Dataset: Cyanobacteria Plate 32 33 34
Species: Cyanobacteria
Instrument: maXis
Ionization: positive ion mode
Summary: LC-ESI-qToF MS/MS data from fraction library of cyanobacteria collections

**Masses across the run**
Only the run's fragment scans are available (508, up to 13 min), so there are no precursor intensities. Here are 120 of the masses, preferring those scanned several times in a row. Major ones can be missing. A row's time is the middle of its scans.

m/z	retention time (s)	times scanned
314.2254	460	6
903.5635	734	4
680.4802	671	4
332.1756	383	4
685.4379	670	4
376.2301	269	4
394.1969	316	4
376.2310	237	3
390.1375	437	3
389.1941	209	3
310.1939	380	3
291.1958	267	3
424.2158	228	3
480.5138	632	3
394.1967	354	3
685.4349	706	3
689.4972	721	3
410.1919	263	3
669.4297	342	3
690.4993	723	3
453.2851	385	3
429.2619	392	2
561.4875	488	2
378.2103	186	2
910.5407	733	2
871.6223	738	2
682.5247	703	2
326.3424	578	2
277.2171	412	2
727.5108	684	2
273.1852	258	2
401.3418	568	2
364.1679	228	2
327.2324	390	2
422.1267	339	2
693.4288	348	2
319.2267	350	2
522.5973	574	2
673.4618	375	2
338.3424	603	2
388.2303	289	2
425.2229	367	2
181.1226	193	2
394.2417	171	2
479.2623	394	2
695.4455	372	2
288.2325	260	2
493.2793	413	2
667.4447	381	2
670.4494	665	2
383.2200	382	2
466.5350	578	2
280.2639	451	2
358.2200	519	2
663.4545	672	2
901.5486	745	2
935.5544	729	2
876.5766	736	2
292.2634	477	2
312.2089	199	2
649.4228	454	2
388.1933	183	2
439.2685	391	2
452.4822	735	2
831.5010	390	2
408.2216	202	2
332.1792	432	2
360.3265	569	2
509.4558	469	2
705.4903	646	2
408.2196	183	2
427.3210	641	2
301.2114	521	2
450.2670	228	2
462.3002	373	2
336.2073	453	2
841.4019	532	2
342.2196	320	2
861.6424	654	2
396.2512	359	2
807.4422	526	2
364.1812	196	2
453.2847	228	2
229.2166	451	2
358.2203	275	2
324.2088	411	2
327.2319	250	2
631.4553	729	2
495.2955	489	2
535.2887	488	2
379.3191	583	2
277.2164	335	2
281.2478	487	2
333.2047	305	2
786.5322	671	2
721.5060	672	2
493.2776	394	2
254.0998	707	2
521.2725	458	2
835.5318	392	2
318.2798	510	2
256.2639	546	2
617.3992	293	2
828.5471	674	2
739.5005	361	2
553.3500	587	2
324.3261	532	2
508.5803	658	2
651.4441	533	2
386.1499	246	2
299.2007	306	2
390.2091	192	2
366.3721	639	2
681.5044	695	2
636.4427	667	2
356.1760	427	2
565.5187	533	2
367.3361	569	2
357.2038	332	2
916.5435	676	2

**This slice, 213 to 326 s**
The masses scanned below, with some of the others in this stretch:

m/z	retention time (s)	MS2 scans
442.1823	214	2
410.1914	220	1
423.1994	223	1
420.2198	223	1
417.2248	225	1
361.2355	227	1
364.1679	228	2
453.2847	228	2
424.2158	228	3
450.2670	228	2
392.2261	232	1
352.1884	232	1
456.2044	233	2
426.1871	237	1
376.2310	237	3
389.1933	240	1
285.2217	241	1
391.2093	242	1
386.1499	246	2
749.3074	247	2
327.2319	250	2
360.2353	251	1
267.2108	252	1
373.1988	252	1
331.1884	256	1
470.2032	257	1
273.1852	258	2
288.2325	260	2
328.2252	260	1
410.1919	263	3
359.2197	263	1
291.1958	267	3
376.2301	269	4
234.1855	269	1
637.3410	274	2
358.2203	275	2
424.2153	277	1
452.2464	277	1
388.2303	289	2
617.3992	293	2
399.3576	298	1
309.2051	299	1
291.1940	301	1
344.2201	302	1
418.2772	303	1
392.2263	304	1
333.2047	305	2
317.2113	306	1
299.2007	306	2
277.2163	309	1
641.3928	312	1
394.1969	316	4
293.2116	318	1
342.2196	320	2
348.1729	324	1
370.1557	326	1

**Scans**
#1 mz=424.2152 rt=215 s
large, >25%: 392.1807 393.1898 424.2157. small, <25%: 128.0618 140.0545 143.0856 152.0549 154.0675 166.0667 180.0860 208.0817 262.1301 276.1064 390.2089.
Fragments with one fitting formula: 143.0856 C11H11+. No confident formula. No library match.

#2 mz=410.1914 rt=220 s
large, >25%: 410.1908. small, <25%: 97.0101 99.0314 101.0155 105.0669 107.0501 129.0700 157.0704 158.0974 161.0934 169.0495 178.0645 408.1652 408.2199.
Fragments with one fitting formula: 158.0974 C11H12N+, 129.0700 C10H9+, 107.0501 C7H7O+. No confident formula. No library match.

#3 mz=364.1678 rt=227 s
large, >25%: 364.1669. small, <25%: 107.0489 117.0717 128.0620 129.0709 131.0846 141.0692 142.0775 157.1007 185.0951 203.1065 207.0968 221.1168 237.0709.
Fragments with one fitting formula: 157.1007 C12H13+, 141.0692 C11H9+, 129.0709 C10H9+. No confident formula. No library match.

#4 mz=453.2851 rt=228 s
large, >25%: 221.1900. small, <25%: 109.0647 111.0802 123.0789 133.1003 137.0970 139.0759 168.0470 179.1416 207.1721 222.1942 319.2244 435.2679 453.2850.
Tentative composition C25H41O7+. Confidence 0.51.
Fragment ions: 109.0647: C7H9O+; 137.0970: C9H13O+; 139.0759: C8H11O2+; 221.1900: C15H25O+; 319.2244: C20H31O3+; 453.2850: precursor

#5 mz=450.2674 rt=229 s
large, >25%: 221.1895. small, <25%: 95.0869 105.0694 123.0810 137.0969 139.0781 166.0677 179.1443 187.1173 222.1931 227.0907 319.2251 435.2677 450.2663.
Fragments with one fitting formula: 137.0969 C9H13O+, 123.0810 C8H11O+, 105.0694 C8H9+. No confident formula. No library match.

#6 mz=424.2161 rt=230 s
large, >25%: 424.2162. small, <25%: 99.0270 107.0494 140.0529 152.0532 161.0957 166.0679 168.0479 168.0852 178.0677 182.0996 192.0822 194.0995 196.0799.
Tentative formulas, best first: C22H34NO5S+ 0.59. The first would be C22H33NO5S as [M+H]+. Assuming C22H34NO5S+: fragment formulas: 196.0799 C10H14NOS+, 194.0995 C11H16NS+, 182.0996 C10H16NS+, 178.0677 C10H12NS+, 168.0852 C9H14NS+, 168.0479 C8H10NOS+, 166.0679 C9H12NS+, 161.0957 C11H13O+, 152.0532 C8H10NS+, 140.0529 C7H10NS+, 107.0494 C7H7O+, 99.0270 C5H7S+. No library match.

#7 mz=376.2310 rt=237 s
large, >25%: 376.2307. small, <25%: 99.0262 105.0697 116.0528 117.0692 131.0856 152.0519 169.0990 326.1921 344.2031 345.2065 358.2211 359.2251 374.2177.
Likely formula C22H33NO2S ([M+H]+, ion C22H34NO2S+). Confidence 0.78.
Fragment ions: 99.0262: C5H7S+; 105.0697: C8H9+; 116.0528: C5H10NS+; 117.0692: C9H9+; 131.0856: C10H11+; 152.0519: C8H10NS+; 326.1921: C21H28NS+; 344.2031: C21H30NOS+ (CH4O lost); 358.2211: C22H32NOS+ (H2O lost); 376.2307: precursor

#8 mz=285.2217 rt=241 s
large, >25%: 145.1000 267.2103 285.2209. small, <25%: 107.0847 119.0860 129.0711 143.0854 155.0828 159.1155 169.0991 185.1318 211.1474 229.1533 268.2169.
The ion is C20H29O+. Confidence 1.00.
Fragment ions: 107.0847: C8H11+; 119.0860: C9H11+; 143.0854: C11H11+; 145.1000: C11H13+; 185.1318: C14H17+; 211.1474: C16H19+ (C4H10O lost); 267.2103: C20H27+ (H2O lost); 268.2169: C20H28+•; 285.2209: precursor

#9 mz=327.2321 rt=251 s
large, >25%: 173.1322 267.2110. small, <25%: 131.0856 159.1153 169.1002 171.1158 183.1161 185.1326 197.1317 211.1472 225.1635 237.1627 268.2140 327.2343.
The ion is C22H31O2+. Confidence 1.00.
Fragment ions: 131.0856: C10H11+; 169.1002: C13H13+; 171.1158: C13H15+; 173.1322: C13H17+; 183.1161: C14H15+; 185.1326: C14H17+; 197.1317: C15H17+; 211.1472: C16H19+; 225.1635: C17H21+; 237.1627: C18H21+ (C4H10O2 lost); 267.2110: C20H27+ (C2H4O2 lost); 327.2343: precursor

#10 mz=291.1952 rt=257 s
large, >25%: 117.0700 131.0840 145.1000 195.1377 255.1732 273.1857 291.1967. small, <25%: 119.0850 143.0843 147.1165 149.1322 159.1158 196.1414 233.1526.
The ion is C18H27O3+. Confidence 1.00.
Chance of each structure for C18H26O3 [M+H]+: Ecklonialactone A, CCC1OC(=O)CCCCC=CCC=CC2C1CC1OC12 (0.10); none of these (0.90)
Fragment ions: 117.0700: C9H9+; 119.0850: C9H11+; 145.1000: C11H13+; 147.1165: C11H15+; 149.1322: C11H17+; 159.1158: C12H15+; 195.1377: C12H19O2+ (C6H8O lost); 233.1526: C15H21O2+ (C3H6O lost); 255.1732: C18H23O+ (2 H2O lost); 273.1857: C18H25O2+ (H2O lost); 291.1967: precursor

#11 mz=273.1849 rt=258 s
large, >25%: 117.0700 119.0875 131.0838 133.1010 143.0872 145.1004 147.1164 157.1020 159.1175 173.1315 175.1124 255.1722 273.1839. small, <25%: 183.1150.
The ion is C18H25O2+. Confidence 1.00.
Fragment ions: 117.0700: C9H9+; 133.1010: C10H13+; 145.1004: C11H13+; 147.1164: C11H15+; 157.1020: C12H13+; 159.1175: C12H15+; 173.1315: C13H17+; 175.1124: C12H15O+ (C6H10O lost); 273.1839: precursor

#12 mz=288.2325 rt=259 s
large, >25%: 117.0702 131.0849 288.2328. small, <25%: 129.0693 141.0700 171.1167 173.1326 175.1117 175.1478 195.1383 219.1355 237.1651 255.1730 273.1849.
The ion is C19H30NO+. Confidence 0.98.
Fragment ions: 117.0702: C9H9+; 129.0693: C10H9+; 131.0849: C10H11+; 141.0700: C11H9+; 171.1167: C13H15+; 173.1326: C13H17+; 175.1117: C12H15O+; 175.1478: C13H19+; 288.2328: precursor

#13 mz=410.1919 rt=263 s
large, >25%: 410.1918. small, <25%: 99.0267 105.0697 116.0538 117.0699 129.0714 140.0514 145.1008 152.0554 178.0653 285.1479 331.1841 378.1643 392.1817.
Mass differences fit H2O to 392.1817, CH4O to 378.1643. Fragments with one fitting formula: 145.1008 C11H13+, 117.0699 C9H9+, 105.0697 C8H9+. No confident formula. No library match.

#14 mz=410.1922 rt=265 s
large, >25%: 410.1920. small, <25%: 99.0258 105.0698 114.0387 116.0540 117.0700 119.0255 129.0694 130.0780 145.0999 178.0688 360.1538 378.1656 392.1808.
Mass differences fit H2O to 392.1808, CH4O to 378.1656. Fragments with one fitting formula: 129.0694 C10H9+, 117.0700 C9H9+, 105.0698 C8H9+. No confident formula. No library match.

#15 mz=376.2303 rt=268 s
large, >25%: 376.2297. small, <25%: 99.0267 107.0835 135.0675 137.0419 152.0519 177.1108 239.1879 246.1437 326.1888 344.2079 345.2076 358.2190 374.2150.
Tentative composition C22H34NO2S+. A better scan would help confirm this.

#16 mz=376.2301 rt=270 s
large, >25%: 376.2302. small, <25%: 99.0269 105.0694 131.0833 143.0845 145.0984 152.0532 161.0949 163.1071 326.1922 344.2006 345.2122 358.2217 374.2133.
Likely formula C22H33NO2S ([M+H]+, ion C22H34NO2S+). A better scan would help confirm this. Confidence 0.74.
Fragment ions: 99.0269: C5H7S+; 105.0694: C8H9+; 143.0845: C11H11+; 152.0532: C8H10NS+; 326.1922: C21H28NS+; 345.2122: C21H31NOS+•; 358.2217: C22H32NOS+ (H2O lost); 376.2302: precursor

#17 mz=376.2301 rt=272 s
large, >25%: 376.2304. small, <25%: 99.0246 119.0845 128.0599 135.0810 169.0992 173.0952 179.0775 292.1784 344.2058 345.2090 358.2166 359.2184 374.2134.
The ion is C22H34NO2S+. A better scan would help confirm this.

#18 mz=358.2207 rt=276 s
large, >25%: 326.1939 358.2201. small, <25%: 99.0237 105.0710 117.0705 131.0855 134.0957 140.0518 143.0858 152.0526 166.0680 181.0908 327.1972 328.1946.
Mass differences fit CH4O to 326.1939. Tentative formulas, best first: C22H32NOS+ 0.78. The first would be C22H31NOS as [M+H]+. Assuming C22H32NOS+: peaks explained: 326.1939 C21H28NS+, 166.0680 C9H12NS+, 152.0526 C8H10NS+, 143.0858 C11H11+, 140.0518 C7H10NS+, 134.0957 C9H12N+, 117.0705 C9H9+. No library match.

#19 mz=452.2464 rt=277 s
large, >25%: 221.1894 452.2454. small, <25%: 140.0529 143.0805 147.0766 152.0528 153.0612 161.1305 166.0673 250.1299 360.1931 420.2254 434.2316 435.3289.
No confident formula. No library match.

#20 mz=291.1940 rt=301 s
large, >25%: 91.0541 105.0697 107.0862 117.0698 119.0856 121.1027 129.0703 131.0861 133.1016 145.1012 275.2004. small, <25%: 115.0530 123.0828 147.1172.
Tentative composition C18H27O3+. Confidence 0.67.
Fragment ions: 91.0541: C7H7+; 105.0697: C8H9+; 107.0862: C8H11+; 117.0698: C9H9+; 119.0856: C9H11+; 129.0703: C10H9+; 131.0861: C10H11+; 133.1016: C10H13+; 145.1012: C11H13+; 147.1172: C11H15+

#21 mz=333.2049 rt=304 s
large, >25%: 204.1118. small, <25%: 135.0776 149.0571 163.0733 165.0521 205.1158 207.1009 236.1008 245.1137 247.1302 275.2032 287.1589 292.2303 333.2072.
Likely formula C18H30O4 ([M+Na]+, ion C18H30NaO4+). A better scan would help confirm this. Confidence 0.72.
Fragment ions: 135.0776: C7H12NaO+; 149.0571: C7H10NaO2+; 163.0733: C8H12NaO2+; 165.0521: C7H10NaO3+; 207.1009: C12H15O3+; 245.1137: C13H18NaO3+ (C5H12O lost); 247.1302: C13H20NaO3+ (C5H10O lost); 333.2072: precursor

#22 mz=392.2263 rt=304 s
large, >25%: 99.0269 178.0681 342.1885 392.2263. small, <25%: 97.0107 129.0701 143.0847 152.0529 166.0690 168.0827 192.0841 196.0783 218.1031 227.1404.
The ion is C22H34NO3S+. Confidence 0.96.
Fragment ions: 97.0107: C5H5S+; 99.0269: C5H7S+; 129.0701: C10H9+; 143.0847: C11H11+; 152.0529: C8H10NS+; 166.0690: C9H12NS+; 178.0681: C10H12NS+; 192.0841: C11H14NS+; 196.0783: C10H14NOS+; 342.1885: C21H28NOS+; 392.2263: precursor

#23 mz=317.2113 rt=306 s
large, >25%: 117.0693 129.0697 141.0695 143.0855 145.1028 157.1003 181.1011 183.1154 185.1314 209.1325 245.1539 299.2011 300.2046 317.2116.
The ion is C20H29O3+. Confidence 1.00.
Fragment ions: 117.0693: C9H9+; 129.0697: C10H9+; 141.0695: C11H9+; 143.0855: C11H11+; 157.1003: C12H13+; 185.1314: C14H17+; 245.1539: C16H21O2+ (C4H8O lost); 299.2011: C20H27O2+ (H2O lost); 317.2116: precursor

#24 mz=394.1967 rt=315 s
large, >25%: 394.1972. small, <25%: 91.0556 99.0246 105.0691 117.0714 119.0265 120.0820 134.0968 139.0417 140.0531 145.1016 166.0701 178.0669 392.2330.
Fragments with one fitting formula: 145.1016 C11H13+, 134.0968 C9H12N+, 105.0691 C8H9+. No confident formula. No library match.

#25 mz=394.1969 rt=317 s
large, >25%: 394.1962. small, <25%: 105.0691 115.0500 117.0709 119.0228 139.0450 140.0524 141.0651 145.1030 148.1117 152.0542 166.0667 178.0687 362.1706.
Mass differences fit CH4O to 362.1706. Fragments with one fitting formula: 148.1117 C10H14N+, 141.0651 C6H9N2O2+, 117.0709 C9H9+, 115.0500 C4H7N2O2+. No confident formula. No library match.

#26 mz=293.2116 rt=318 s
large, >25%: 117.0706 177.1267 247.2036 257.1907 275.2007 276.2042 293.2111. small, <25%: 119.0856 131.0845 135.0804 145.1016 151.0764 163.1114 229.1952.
The ion is C18H29O3+. Confidence 1.00.
Fragment ions: 117.0706: C9H9+; 119.0856: C9H11+; 131.0845: C10H11+; 135.0804: C9H11O+; 145.1016: C11H13+; 163.1114: C11H15O+; 177.1267: C12H17O+; 229.1952: C17H25+ (CH2O2 + H2O lost); 257.1907: C18H25O+ (2 H2O lost); 275.2007: C18H27O2+ (H2O lost); 293.2111: precursor

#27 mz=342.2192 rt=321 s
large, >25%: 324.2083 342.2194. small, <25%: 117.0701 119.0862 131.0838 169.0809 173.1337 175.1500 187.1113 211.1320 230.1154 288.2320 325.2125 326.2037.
Mass differences fit H2O to 324.2083. Fragments with one fitting formula: 119.0862 C9H11+, 117.0701 C9H9+. No confident formula. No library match.

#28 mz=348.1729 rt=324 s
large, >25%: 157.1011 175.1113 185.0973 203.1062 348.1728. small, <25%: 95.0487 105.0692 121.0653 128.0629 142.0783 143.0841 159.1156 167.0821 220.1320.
Fragments with one fitting formula: 157.1011 C12H13+, 121.0653 C8H9O+, 105.0692 C8H9+. Tentative formulas, best first: C18H23FN3O3+ 0.30. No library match.

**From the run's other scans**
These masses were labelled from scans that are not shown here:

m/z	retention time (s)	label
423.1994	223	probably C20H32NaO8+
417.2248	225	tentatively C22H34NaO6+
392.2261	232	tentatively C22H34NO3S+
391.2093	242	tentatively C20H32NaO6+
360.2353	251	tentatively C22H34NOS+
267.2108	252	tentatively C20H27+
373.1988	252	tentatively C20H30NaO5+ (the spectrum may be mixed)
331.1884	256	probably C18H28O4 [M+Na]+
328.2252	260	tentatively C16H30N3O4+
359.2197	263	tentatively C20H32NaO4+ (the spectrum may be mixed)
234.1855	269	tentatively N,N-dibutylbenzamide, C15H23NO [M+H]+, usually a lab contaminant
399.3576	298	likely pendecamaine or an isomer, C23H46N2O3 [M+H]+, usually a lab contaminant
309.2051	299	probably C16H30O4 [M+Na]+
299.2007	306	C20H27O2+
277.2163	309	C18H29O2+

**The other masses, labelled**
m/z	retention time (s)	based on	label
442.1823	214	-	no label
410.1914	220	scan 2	no label
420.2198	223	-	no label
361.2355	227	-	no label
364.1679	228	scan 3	no label
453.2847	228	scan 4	tentatively C25H41O7+
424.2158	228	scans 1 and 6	no label
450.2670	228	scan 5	no label
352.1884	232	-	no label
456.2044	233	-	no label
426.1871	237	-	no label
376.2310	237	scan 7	probably C22H33NO2S [M+H]+
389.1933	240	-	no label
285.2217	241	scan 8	C20H29O+
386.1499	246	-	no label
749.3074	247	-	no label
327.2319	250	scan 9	C22H31O2+
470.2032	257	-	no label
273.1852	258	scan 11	C18H25O2+
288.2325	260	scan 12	C19H30NO+
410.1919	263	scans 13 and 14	no label
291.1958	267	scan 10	C18H27O3+
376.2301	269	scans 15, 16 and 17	probably C22H33NO2S [M+H]+
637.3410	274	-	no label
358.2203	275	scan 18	no label
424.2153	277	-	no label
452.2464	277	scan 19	no label
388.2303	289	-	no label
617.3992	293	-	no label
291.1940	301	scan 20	tentatively C18H27O3+
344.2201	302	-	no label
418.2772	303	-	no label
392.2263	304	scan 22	C22H34NO3S+
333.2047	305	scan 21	probably C18H30O4 [M+Na]+
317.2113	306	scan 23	C20H29O3+
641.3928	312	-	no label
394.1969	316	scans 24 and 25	no label
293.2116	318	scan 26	C18H29O3+
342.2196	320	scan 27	no label
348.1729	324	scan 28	no label
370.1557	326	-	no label